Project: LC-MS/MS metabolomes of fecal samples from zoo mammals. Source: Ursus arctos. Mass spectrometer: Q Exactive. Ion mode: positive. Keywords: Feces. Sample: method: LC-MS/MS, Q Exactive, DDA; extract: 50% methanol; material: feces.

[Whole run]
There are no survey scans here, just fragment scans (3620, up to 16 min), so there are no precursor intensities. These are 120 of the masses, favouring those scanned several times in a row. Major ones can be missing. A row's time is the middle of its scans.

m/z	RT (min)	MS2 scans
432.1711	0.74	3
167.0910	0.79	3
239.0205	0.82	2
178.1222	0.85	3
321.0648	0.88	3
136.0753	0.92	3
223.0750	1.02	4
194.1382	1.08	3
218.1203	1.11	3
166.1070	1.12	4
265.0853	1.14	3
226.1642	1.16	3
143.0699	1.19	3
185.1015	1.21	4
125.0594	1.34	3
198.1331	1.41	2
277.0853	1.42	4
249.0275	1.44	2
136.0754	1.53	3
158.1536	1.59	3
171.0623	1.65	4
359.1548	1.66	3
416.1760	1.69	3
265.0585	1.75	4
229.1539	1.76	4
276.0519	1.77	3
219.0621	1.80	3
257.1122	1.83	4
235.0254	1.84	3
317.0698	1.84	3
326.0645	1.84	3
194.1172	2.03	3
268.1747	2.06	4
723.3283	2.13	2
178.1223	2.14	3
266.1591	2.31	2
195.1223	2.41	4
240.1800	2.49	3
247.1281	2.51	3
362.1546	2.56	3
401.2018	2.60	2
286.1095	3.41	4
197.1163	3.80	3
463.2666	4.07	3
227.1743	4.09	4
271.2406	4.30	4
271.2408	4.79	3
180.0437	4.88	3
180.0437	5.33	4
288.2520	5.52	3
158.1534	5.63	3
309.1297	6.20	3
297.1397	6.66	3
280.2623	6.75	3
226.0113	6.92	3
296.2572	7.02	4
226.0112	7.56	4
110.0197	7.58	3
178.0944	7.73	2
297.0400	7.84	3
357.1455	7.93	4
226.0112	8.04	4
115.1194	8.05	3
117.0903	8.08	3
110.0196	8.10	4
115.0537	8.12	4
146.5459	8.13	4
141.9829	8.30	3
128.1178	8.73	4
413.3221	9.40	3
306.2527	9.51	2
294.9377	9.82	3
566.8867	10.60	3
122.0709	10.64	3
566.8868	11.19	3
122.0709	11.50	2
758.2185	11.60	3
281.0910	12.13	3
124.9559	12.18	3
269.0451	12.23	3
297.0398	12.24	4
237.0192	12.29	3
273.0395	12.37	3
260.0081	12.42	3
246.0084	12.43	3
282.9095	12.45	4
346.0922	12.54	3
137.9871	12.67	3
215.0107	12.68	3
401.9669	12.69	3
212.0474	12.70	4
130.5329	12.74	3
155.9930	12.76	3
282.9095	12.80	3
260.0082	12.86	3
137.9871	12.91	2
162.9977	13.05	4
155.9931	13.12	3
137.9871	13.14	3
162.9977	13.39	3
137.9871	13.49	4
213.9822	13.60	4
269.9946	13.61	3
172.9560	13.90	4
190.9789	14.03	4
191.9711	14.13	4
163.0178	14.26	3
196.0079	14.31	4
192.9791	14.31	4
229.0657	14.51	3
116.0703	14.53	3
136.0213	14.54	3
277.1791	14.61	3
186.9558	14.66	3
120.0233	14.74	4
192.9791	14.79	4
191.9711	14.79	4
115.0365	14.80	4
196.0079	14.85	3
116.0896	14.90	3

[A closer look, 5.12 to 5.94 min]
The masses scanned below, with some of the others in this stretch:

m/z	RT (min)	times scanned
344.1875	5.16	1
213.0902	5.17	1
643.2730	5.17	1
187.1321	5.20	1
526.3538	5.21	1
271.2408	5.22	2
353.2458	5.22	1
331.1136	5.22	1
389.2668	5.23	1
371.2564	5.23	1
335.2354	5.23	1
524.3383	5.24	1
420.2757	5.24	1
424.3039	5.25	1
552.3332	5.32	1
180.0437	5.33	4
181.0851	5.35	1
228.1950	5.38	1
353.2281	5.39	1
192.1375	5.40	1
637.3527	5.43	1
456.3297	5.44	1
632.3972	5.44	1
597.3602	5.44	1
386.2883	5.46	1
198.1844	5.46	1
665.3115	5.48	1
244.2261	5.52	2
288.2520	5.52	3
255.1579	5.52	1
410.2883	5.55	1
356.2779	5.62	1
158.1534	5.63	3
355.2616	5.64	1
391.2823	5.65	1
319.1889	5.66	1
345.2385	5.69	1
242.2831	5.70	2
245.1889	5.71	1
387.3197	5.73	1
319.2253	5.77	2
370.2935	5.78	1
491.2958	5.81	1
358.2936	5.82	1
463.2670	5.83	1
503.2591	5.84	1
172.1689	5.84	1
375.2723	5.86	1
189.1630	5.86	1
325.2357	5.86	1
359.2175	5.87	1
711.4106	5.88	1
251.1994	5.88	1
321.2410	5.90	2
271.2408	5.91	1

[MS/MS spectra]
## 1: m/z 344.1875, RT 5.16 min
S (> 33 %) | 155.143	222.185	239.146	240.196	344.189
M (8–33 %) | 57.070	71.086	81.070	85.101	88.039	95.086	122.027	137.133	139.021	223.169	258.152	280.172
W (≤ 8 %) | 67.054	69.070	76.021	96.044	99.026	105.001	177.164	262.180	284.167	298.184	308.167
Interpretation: Ion C17H30NO4S+, likely [M+H]+ of C17H29NO4S; structure open. Confidence 0.78. Class: Carboxylic acids and derivatives.
Annotated peaks:
- 57.070 = C4H9+
- 67.054 = C5H7+
- 69.070 = C5H9+
- 71.086 = C5H11+
- 76.021 = C2H6NS+
- 81.070 = C6H9+
- 85.101 = C6H13+
- 88.039 = C3H6NO2+
- 95.086 = C7H11+
- 96.044 = C5H6NO+
- 99.026 = C5H7S+
- 105.001 = C3H5O2S+
- 122.027 = C3H8NO2S+
- 137.133 = C10H17+
- 139.021 = C7H7OS+
- 155.143 = C10H19O+ loss of C7H11NO3S
- 177.164 = C13H21+ loss of C4H9NO4S
- 222.185 = C14H24NO+ loss of C3H6O3S
- 223.169 = C14H23O2+ loss of C3H7NO2S
- 239.146 = C14H23OS+ loss of C3H7NO3
- 240.196 = C14H26NO2+ loss of C3H4O2S
- 258.152 = C13H24NO2S+ loss of C4H6O2
- 262.180 = C16H24NO2+
- 280.172 = C16H26NOS+ loss of CH2O2 + H2O
- 284.167 = C15H26NO2S+ loss of C2H4O2
- 298.184 = C16H28NO2S+ loss of CH2O2
- 308.167 = C17H26NO2S+ loss of 2 H2O
- 344.189 = precursor

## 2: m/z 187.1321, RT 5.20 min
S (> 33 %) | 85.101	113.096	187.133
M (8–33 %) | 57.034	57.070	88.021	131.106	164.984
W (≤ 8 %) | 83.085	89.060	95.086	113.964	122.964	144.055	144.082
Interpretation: Composition C10H19O3+; not identified further. Confidence 1.00.
Annotated peaks:
- 57.034 = C3H5O+ loss of C7H14O2
- 57.070 = C4H9+ loss of C6H10O3
- 85.101 = C6H13+ loss of C4H6O3
- 89.060 = C4H9O2+ loss of C6H10O
- 95.086 = C7H11+ loss of C3H8O3
- 113.096 = C7H13O+ loss of C3H6O2
- 131.106 = C7H15O2+ loss of C3H4O
- 187.133 = precursor

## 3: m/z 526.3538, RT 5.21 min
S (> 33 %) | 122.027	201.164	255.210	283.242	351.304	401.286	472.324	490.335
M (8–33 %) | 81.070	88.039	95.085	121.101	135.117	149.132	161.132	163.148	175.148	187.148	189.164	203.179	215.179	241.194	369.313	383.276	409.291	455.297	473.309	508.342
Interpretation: Composition C29H52NO5S+; not identified further. Confidence 1.00. Class: Steroids and steroid derivatives.
Annotated peaks:
- 81.070 = C6H9+
- 88.039 = C3H6NO2+
- 95.085 = C7H11+
- 121.101 = C9H13+
- 122.027 = C3H8NO2S+
- 135.117 = C10H15+
- 149.132 = C11H17+
- 161.132 = C12H17+
- 163.148 = C12H19+
- 175.148 = C13H19+
- 187.148 = C14H19+
- 189.164 = C14H21+
- 201.164 = C15H21+
- 203.179 = C15H23+
- 215.179 = C16H23+
- 255.210 = C19H27+
- 283.242 = C21H31+
- 351.304 = C26H39+
- 383.276 = C26H39S+
- 401.286 = C26H41OS+
- 409.291 = C28H41S+
- 455.297 = C29H43O2S+
- 472.324 = C29H46NO2S+ loss of 3 H2O
- 473.309 = C29H45O3S+ loss of 2 H2O + NH3
- 490.335 = C29H48NO3S+ loss of 2 H2O

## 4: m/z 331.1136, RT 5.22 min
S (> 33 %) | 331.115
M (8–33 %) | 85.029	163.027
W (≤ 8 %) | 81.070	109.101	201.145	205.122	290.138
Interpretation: Ion C16H20NaO6+, likely [M+Na]+ of C16H20O6; structure open. Another ion of the same compound would help confirm this. Confidence 0.91.
Annotated peaks:
- 81.070 = C6H9+
- 85.029 = C4H5O2+
- 109.101 = C8H13+
- 205.122 = C13H17O2+ loss of C3H3NaO4
- 331.115 = precursor

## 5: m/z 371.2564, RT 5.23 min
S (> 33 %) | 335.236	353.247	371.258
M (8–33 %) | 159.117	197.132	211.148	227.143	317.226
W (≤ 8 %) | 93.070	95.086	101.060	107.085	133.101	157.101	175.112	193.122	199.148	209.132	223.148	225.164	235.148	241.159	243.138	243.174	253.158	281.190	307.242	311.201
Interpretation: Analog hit: Deoxycholic acid | CC(CCC(=O)O)C1CCC2C3CCC4CC(O)CCC4(C)C3CC(O)C12C | [M+H-H2O]+ | delta -4.0313 | -H4. (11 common, 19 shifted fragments) That gives C24H35O3+. The formula is firmer than the structure.
Annotated peaks:
- 93.070 = C7H9+
- 95.086 = C7H11+
- 107.085 = C8H11+
- 133.101 = C10H13+
- 157.101 = C12H13+
- 159.117 = C12H15+
- 193.122 = C12H17O2+ loss of C12H18O
- 197.132 = C15H17+ loss of C9H18O3
- 199.148 = C15H19+ loss of C9H16O3
- 211.148 = C16H19+ loss of C8H16O3
- 225.164 = C17H21+ loss of C7H14O3
- 243.138 = C16H19O2+ loss of C8H16O
- 243.174 = C17H23O+ loss of C7H12O2
- 253.158 = C18H21O+ loss of C6H14O2
- 307.242 = C23H31+ loss of CH2O2 + H2O
- 317.226 = C24H29+ loss of 3 H2O
- 335.236 = C24H31O+ loss of 2 H2O
- 353.247 = C24H33O2+ loss of H2O
- 371.258 = precursor

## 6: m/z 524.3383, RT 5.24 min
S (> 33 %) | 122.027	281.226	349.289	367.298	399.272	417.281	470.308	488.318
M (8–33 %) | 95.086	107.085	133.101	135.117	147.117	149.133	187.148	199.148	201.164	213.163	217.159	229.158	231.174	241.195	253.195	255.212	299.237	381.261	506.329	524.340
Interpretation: Composition C29H50NO5S+; not identified further. Confidence 0.99.
Annotated peaks:
- 95.086 = C7H11+
- 107.085 = C8H11+
- 122.027 = C3H8NO2S+
- 133.101 = C10H13+
- 135.117 = C10H15+
- 147.117 = C11H15+
- 149.133 = C11H17+
- 187.148 = C14H19+
- 199.148 = C15H19+
- 201.164 = C15H21+
- 213.163 = C16H21+
- 217.159 = C15H21O+
- 229.158 = C16H21O+
- 231.174 = C16H23O+
- 241.195 = C18H25+
- 253.195 = C19H25+
- 281.226 = C21H29+
- 299.237 = C21H31O+
- 349.289 = C26H37+
- 367.298 = C26H39O+
- 381.261 = C26H37S+
- 399.272 = C26H39OS+
- 417.281 = C26H41O2S+ loss of C3H9NO3
- 470.308 = C29H44NO2S+ loss of 3 H2O
- 488.318 = C29H46NO3S+ loss of 2 H2O
- 506.329 = C29H48NO4S+ loss of H2O
- 524.340 = precursor

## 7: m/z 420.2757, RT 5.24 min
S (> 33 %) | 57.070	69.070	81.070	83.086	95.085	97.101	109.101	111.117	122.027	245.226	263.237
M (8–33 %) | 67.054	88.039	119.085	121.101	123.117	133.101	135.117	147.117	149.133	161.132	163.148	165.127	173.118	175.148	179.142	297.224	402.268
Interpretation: Ion C21H42NO5S+, likely [M+H]+ of C21H41NO5S; structure open. Confidence 0.98.
Annotated peaks:
- 57.070 = C4H9+
- 67.054 = C5H7+
- 69.070 = C5H9+
- 81.070 = C6H9+
- 83.086 = C6H11+
- 88.039 = C3H6NO2+
- 95.085 = C7H11+
- 97.101 = C7H13+
- 109.101 = C8H13+
- 111.117 = C8H15+
- 119.085 = C9H11+
- 121.101 = C9H13+
- 122.027 = C3H8NO2S+
- 123.117 = C9H15+
- 133.101 = C10H13+
- 135.117 = C10H15+
- 147.117 = C11H15+
- 149.133 = C11H17+
- 161.132 = C12H17+
- 163.148 = C12H19+
- 165.127 = C11H17O+
- 173.118 = C9H17O3+
- 175.148 = C13H19+
- 245.226 = C18H29+
- 263.237 = C18H31O+
- 297.224 = C18H33OS+ loss of C3H9NO4
- 402.268 = C21H40NO4S+ loss of H2O

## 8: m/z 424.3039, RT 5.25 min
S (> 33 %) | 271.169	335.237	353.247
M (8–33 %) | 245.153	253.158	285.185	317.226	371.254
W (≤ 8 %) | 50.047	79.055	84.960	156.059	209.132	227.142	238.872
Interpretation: [M+NH4]+ of C24H38O5; best candidate, uncertain: 7-Ketodeoxycholic acid, CC(CCC(=O)O)C1CCC2C3C(=O)CC4CC(O)CCC4(C)C3CC(O)C12C. Confidence 0.63. Class: Steroids and steroid derivatives.
Annotated peaks:
- 79.055 = C6H7+
- 209.132 = C16H17+
- 227.142 = C16H19O+
- 335.237 = C24H31O+
- 353.247 = C24H33O2+
Possible structures for C24H38O5 [M+NH4]+ (probability):
- 7-Ketodeoxycholic acid, CC(CCC(=O)O)C1CCC2C3C(=O)CC4CC(O)CCC4(C)C3CC(O)C12C, p=0.63
- none of these, p=0.37

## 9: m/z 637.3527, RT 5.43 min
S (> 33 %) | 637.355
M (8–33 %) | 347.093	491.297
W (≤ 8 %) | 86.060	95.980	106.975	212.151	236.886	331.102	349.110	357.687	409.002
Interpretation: Ion C32H54NaO11+, likely [M+Na]+ of C32H54O11; structure open. Another ion of the same compound would help confirm this. Confidence 0.92.
Annotated peaks:
- 331.102 = C14H19O9+
- 347.093 = C12H20NaO10+
- 349.110 = C12H22NaO10+
- 491.297 = C26H44NaO7+ loss of C6H10O4
- 637.355 = precursor

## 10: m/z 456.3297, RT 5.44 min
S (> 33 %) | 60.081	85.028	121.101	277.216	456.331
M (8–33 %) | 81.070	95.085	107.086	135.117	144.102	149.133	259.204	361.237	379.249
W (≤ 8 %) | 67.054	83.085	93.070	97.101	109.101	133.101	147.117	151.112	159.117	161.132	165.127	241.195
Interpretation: Level 3: CAR 18:2;O2 | C25H45NO6 | [M+H]+. The places of the oxygens and of any double bond are not determined.
Annotated peaks:
- 60.081 = C3H10N+
- 67.054 = C5H7+
- 81.070 = C6H9+
- 85.028 = C4H5O2+
- 93.070 = C7H9+
- 95.085 = C7H11+
- 97.101 = C7H13+
- 107.086 = C8H11+
- 109.101 = C8H13+
- 121.101 = C9H13+
- 135.117 = C10H15+
- 144.102 = C7H14NO2+
- 147.117 = C11H15+
- 149.133 = C11H17+
- 151.112 = C10H15O+
- 159.117 = C12H15+
- 165.127 = C11H17O+
- 277.216 = C18H29O2+ loss of C7H17NO4
- 361.237 = C22H33O4+
- 379.249 = C22H35O5+
- 456.331 = precursor

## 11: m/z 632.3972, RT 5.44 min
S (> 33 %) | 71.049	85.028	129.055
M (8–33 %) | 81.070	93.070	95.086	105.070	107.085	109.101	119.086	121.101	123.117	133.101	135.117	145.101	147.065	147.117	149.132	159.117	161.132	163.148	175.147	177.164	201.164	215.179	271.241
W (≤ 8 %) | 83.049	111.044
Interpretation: Appears at about the same time as scan 9, and together they fit one molecule, C32H54O11, as [M+Na]+ there and [M+NH4]+ here. That would make the ion C32H58NO11+.
Annotated peaks:
- 71.049 = C4H7O+
- 81.070 = C6H9+
- 83.049 = C5H7O+
- 85.028 = C4H5O2+
- 93.070 = C7H9+
- 95.086 = C7H11+
- 105.070 = C8H9+
- 107.085 = C8H11+
- 109.101 = C8H13+
- 111.044 = C6H7O2+
- 119.086 = C9H11+
- 121.101 = C9H13+
- 123.117 = C9H15+
- 129.055 = C6H9O3+
- 133.101 = C10H13+
- 135.117 = C10H15+
- 145.101 = C11H13+
- 147.065 = C6H11O4+
- 147.117 = C11H15+
- 149.132 = C11H17+
- 159.117 = C12H15+
- 161.132 = C12H17+
- 163.148 = C12H19+
- 175.147 = C13H19+
- 177.164 = C13H21+
- 201.164 = C15H21+
- 215.179 = C16H23+
Possible structures for C32H54O11 [M+NH4]+ (probability):
- C=CC(C)(CCC=C(C)CCC=C(C)CCC=C(C)COC1OC(C)C(O)C(O)C1O)OC1OC(CO)C(O)C(O)C1O (in silico), p=0.09
- C=CC(C)(CCC=C(C)CCC=C(C)CCC=C(C)COC1OC(CO)C(O)C(O)C1O)OC1OC(C)C(O)C(O)C1O (in silico), p=0.04
- C=CC(C)(CCC=C(C)CCC=C(C)CCC=C(C)CO)OC1OC(CO)C(OC2OC(C)C(O)C(O)C2O)C(O)C1O, p=0.04
- none of these, p=0.83

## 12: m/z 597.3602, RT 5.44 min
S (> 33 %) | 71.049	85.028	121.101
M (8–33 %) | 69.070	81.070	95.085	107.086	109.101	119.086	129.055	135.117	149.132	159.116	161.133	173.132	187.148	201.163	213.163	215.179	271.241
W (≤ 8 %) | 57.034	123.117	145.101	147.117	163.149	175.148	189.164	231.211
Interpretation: Composition C32H53O10+; not identified further. Confidence 1.00. Class: Prenol lipids.
Annotated peaks:
- 57.034 = C3H5O+
- 69.070 = C5H9+
- 71.049 = C4H7O+
- 81.070 = C6H9+
- 85.028 = C4H5O2+
- 95.085 = C7H11+
- 107.086 = C8H11+
- 109.101 = C8H13+
- 119.086 = C9H11+
- 121.101 = C9H13+
- 123.117 = C9H15+
- 129.055 = C6H9O3+
- 135.117 = C10H15+
- 145.101 = C11H13+
- 147.117 = C11H15+
- 149.132 = C11H17+
- 159.116 = C12H15+
- 161.133 = C12H17+
- 163.149 = C12H19+
- 173.132 = C13H17+
- 175.148 = C13H19+
- 187.148 = C14H19+
- 189.164 = C14H21+
- 201.163 = C15H21+
- 215.179 = C16H23+
- 231.211 = C17H27+
- 271.241 = C20H31+

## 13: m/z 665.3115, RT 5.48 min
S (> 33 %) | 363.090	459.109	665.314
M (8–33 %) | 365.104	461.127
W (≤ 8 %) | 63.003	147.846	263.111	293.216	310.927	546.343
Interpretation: Ion C32H50NaO13+, likely [M+Na]+ of C32H50O13; structure open. Confidence 0.93.
Annotated peaks:
- 263.111 = C9H20NaO7+
- 363.090 = C12H20NaO11+
- 365.104 = C12H22NaO11+
- 459.109 = C17H24NaO13+
- 461.127 = C17H26NaO13+
- 665.314 = precursor

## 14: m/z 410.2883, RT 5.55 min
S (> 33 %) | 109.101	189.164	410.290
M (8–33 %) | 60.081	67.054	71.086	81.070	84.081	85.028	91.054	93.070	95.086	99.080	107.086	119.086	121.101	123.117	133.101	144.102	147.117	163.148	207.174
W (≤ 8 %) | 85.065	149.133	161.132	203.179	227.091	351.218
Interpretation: Lipid: CAR 16:3;O (C23H39NO5, [M+H]+). Only the carbons, unsaturation and extra oxygens of the chain are known.
Annotated peaks:
- 60.081 = C3H10N+
- 67.054 = C5H7+
- 71.086 = C5H11+
- 81.070 = C6H9+
- 84.081 = C5H10N+
- 85.028 = C4H5O2+
- 85.065 = C5H9O+
- 91.054 = C7H7+
- 93.070 = C7H9+
- 95.086 = C7H11+
- 99.080 = C6H11O+
- 107.086 = C8H11+
- 109.101 = C8H13+
- 119.086 = C9H11+
- 121.101 = C9H13+
- 123.117 = C9H15+
- 133.101 = C10H13+
- 144.102 = C7H14NO2+
- 147.117 = C11H15+
- 149.133 = C11H17+
- 161.132 = C12H17+
- 163.148 = C12H19+
- 189.164 = C14H21+
- 203.179 = C15H23+
- 207.174 = C14H23O+
- 227.091 = C11H15O5+ loss of C12H25N
- 410.290 = precursor

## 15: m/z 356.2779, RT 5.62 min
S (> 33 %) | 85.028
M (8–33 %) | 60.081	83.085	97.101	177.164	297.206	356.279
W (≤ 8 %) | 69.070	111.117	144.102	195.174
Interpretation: [M+H]+ of CAR 13:1, C20H37NO4 (rule-based lipid annotation).
Annotated peaks:
- 60.081 = C3H10N+
- 83.085 = C6H11+
- 85.028 = C4H5O2+
- 97.101 = C7H13+
- 111.117 = C8H15+
- 144.102 = C7H14NO2+
- 177.164 = C13H21+ loss of C7H17NO4
- 195.174 = C13H23O+ loss of C7H15NO3
- 297.206 = C17H29O4+ loss of C3H9N
- 356.279 = precursor

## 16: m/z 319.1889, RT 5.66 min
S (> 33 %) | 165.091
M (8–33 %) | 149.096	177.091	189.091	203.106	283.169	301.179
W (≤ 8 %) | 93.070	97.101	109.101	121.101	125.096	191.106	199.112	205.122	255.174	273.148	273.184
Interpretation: Composition C19H27O4+; not identified further. Confidence 1.00.
Annotated peaks:
- 93.070 = C7H9+
- 97.101 = C7H13+
- 125.096 = C8H13O+ loss of C11H14O3
- 149.096 = C10H13O+ loss of C9H14O3
- 165.091 = C10H13O2+ loss of C9H14O2
- 177.091 = C11H13O2+ loss of C8H14O2
- 189.091 = C12H13O2+ loss of C7H14O2
- 191.106 = C12H15O2+ loss of C7H12O2
- 203.106 = C13H15O2+ loss of C6H12O2
- 205.122 = C13H17O2+ loss of C6H10O2
- 255.174 = C18H23O+ loss of CH2O2 + H2O
- 273.148 = C17H21O3+ loss of C2H6O
- 273.184 = C18H25O2+ loss of CH2O2
- 283.169 = C19H23O2+ loss of 2 H2O
- 301.179 = C19H25O3+ loss of H2O

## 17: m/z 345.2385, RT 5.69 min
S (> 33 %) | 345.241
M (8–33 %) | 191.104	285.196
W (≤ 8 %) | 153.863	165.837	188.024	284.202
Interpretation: Ion formula probably C18H29N6O+.

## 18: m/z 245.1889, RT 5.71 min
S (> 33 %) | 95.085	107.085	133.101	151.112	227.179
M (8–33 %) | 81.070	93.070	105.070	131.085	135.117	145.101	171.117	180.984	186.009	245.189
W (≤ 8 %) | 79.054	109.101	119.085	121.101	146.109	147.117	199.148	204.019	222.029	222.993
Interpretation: Composition C17H25O+; not identified further. Confidence 0.99.
Annotated peaks:
- 79.054 = C6H7+ loss of C11H18O
- 81.070 = C6H9+ loss of C11H16O
- 93.070 = C7H9+ loss of C10H16O
- 95.085 = C7H11+ loss of C10H14O
- 105.070 = C8H9+ loss of C9H16O
- 107.085 = C8H11+ loss of C9H14O
- 109.101 = C8H13+ loss of C9H12O
- 119.085 = C9H11+ loss of C8H14O
- 121.101 = C9H13+ loss of C8H12O
- 131.085 = C10H11+ loss of C7H14O
- 133.101 = C10H13+ loss of C7H12O
- 135.117 = C10H15+ loss of C7H10O
- 145.101 = C11H13+ loss of C6H12O
- 147.117 = C11H15+ loss of C6H10O
- 151.112 = C10H15O+ loss of C7H10
- 171.117 = C13H15+ loss of C4H10O
- 199.148 = C15H19+ loss of C2H6O
- 227.179 = C17H23+ loss of H2O
- 245.189 = precursor
Possible structures for C17H24O [M+H]+ (probability):
- C=C1C2C3CCC(C3)C2C(O)C2C3CCC(C3)C12, p=0.07
- hexacyclo[6.6.1.13,6.110,13.02,7.09,14]heptadecan-4-ol, OC1CC2CC1C1C3CC(C4C5CCC(C5)C34)C21, p=0.05
- OC1CCC2C(=CCC3C4CC=CC4CCC23)C1, p=0.03
- none of these, p=0.85

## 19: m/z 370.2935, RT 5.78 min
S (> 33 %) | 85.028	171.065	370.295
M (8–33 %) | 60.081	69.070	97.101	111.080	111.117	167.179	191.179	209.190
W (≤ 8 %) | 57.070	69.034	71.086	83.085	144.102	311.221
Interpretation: Fragments are those of a acylcarnitine. Mass fits CAR 14:1, C21H39NO4, as [M+H]+. The chain is known only by its carbons and double bonds.
Annotated peaks:
- 60.081 = C3H10N+
- 69.070 = C5H9+
- 83.085 = C6H11+
- 85.028 = C4H5O2+
- 97.101 = C7H13+
- 111.080 = C7H11O+
- 111.117 = C8H15+
- 144.102 = C7H14NO2+
- 167.179 = C12H23+
- 171.065 = C8H11O4+ loss of C13H29N
- 191.179 = C14H23+ loss of C7H17NO4
- 209.190 = C14H25O+ loss of C7H15NO3
- 311.221 = C18H31O4+ loss of C3H9N
- 370.295 = precursor

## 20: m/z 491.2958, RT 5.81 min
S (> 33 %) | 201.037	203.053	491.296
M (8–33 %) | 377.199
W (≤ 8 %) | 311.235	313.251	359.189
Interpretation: Ion C26H44NaO7+, likely [M+Na]+ of C26H44O7; structure open. Confidence 0.97. Class: Prenol lipids.
Annotated peaks:
- 201.037 = C6H10NaO6+
- 203.053 = C6H12NaO6+
- 311.235 = C20H32NaO+ loss of C6H12O6
- 313.251 = C20H34NaO+ loss of C6H10O6
- 491.296 = precursor

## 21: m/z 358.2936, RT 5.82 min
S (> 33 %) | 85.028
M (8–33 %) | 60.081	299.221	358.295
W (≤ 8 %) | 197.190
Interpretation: Level 3: CAR 13:0 | C20H39NO4 | [M+H]+. Branching and the place of the chain on the backbone are not determined.
Annotated peaks:
- 60.081 = C3H10N+
- 85.028 = C4H5O2+
- 197.190 = C13H25O+ loss of C7H15NO3
- 299.221 = C17H31O4+ loss of C3H9N
- 358.295 = precursor

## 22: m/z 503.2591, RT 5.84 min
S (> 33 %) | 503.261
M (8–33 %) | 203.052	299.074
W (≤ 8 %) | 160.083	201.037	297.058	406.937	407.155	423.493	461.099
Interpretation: Ion formula probably C26H40NaO8+. Confidence 0.71.
Annotated peaks:
- 201.037 = C6H10NaO6+
- 203.052 = C6H12NaO6+
- 297.058 = C11H14NaO8+
- 299.074 = C11H16NaO8+
- 503.261 = precursor
Possible structures for C26H40O8 [M+Na]+ (probability):
- C=C1CC23CC1CCC2C(=C)C1CC(OC2OC(CO)C(O)C(O)C2O)C(C)(C)C1(O)C(O)C3, p=0.11
- none of these, p=0.89

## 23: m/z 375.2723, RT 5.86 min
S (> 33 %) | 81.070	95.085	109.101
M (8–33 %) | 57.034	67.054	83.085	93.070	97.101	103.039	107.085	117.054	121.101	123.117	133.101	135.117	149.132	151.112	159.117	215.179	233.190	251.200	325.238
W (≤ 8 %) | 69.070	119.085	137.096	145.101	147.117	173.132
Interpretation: Ion formula probably C20H39O6+. Confidence 0.70.
Annotated peaks:
- 57.034 = C3H5O+
- 67.054 = C5H7+
- 69.070 = C5H9+
- 81.070 = C6H9+
- 83.085 = C6H11+
- 93.070 = C7H9+
- 95.085 = C7H11+
- 97.101 = C7H13+
- 103.039 = C4H7O3+
- 107.085 = C8H11+
- 109.101 = C8H13+
- 117.054 = C5H9O3+
- 119.085 = C9H11+
- 121.101 = C9H13+
- 123.117 = C9H15+
- 133.101 = C10H13+
- 135.117 = C10H15+
- 137.096 = C9H13O+
- 145.101 = C11H13+
- 147.117 = C11H15+
- 149.132 = C11H17+
- 151.112 = C10H15O+
- 159.117 = C12H15+
- 173.132 = C13H17+
- 325.238 = C19H33O4+

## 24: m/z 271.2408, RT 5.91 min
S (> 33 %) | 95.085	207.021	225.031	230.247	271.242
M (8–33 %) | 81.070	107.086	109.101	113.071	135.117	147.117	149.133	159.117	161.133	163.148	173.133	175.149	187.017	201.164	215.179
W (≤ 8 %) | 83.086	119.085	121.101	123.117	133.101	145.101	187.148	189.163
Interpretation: Composition C20H31+; not identified further. Confidence 1.00.
Annotated peaks:
- 81.070 = C6H9+ loss of C14H22
- 83.086 = C6H11+ loss of C14H20
- 95.085 = C7H11+ loss of C13H20
- 107.086 = C8H11+ loss of C12H20
- 109.101 = C8H13+ loss of C12H18
- 119.085 = C9H11+ loss of C11H20
- 121.101 = C9H13+ loss of C11H18
- 123.117 = C9H15+ loss of C11H16
- 133.101 = C10H13+ loss of C10H18
- 135.117 = C10H15+ loss of C10H16
- 145.101 = C11H13+ loss of C9H18
- 147.117 = C11H15+ loss of C9H16
- 149.133 = C11H17+ loss of C9H14
- 159.117 = C12H15+ loss of C8H16
- 161.133 = C12H17+ loss of C8H14
- 163.148 = C12H19+ loss of C8H12
- 173.133 = C13H17+ loss of C7H14
- 175.149 = C13H19+ loss of C7H12
- 187.148 = C14H19+ loss of C6H12
- 189.163 = C14H21+ loss of C6H10
- 201.164 = C15H21+ loss of C5H10
- 215.179 = C16H23+ loss of C4H8
- 271.242 = precursor

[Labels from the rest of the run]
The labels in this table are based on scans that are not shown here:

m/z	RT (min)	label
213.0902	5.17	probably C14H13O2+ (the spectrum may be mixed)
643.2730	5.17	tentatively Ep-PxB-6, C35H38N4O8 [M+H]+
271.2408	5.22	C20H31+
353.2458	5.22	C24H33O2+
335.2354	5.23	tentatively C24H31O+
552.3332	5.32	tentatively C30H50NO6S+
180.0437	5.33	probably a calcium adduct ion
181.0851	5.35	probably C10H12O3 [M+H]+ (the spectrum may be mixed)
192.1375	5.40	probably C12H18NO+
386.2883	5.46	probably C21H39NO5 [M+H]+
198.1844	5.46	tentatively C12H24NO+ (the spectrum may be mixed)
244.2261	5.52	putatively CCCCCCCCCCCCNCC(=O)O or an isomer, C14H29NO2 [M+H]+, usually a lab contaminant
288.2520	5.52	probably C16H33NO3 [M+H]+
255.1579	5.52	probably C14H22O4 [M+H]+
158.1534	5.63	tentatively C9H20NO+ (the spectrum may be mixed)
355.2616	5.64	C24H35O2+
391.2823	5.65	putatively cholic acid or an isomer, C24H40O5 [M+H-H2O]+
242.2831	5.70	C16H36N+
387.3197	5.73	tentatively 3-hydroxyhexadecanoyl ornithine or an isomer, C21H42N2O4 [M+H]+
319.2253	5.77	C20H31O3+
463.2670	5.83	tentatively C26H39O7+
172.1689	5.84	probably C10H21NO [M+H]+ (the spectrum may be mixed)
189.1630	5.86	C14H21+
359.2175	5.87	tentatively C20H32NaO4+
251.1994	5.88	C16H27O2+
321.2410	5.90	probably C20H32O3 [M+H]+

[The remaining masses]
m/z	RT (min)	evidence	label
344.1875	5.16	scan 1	probably C17H29NO4S [M+H]+
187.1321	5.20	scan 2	C10H19O3+
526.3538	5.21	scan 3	C29H52NO5S+
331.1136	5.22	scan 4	probably C16H20O6 [M+Na]+
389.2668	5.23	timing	probably [M+H-H2O]+ of the molecule that gives 424.3039 (tentatively 7-Ketodeoxycholic acid)
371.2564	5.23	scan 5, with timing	probably [M+H-2H2O]+ of the molecule that gives 424.3039 (tentatively 7-Ketodeoxycholic acid)
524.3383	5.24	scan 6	C29H50NO5S+
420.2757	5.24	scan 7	probably C21H41NO5S [M+H]+
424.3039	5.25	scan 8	tentatively 7-Ketodeoxycholic acid, C24H38O5 [M+NH4]+
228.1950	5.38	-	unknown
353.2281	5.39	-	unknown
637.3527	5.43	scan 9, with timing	probably [M+Na]+ of the molecule that gives 632.3972 (C32H54O11)
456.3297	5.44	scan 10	CAR 18:2;O2, C25H45NO6 [M+H]+
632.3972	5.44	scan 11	probably C32H54O11 [M+NH4]+
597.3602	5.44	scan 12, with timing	probably [M+H-H2O]+ of the molecule that gives 632.3972 (C32H54O11)
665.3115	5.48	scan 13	probably C32H50O13 [M+Na]+
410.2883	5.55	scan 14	CAR 16:3;O, C23H39NO5 [M+H]+
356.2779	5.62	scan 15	CAR 13:1, C20H37NO4 [M+H]+
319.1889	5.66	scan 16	C19H27O4+
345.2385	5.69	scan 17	tentatively C18H29N6O+
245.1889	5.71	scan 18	C17H25O+
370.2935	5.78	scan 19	CAR 14:1, C21H39NO4 [M+H]+
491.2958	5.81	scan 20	probably C26H44O7 [M+Na]+
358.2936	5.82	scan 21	CAR 13:0, C20H39NO4 [M+H]+
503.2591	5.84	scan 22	tentatively C26H40NaO8+
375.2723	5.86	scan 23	tentatively C20H39O6+
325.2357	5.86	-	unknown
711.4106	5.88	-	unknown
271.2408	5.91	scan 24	C20H31+

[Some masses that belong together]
- At 5.25 min, 3 masses probably come from one molecule, tentatively 7-Ketodeoxycholic acid (C24H38O5): 424.3039 [M+NH4]+, 389.2668 [M+H-H2O]+ and 371.2564 [M+H-2H2O]+.
- At 5.44 min, 3 masses probably come from one molecule, C32H54O11: 632.3972 [M+NH4]+, 637.3527 [M+Na]+ and 597.3602 [M+H-H2O]+.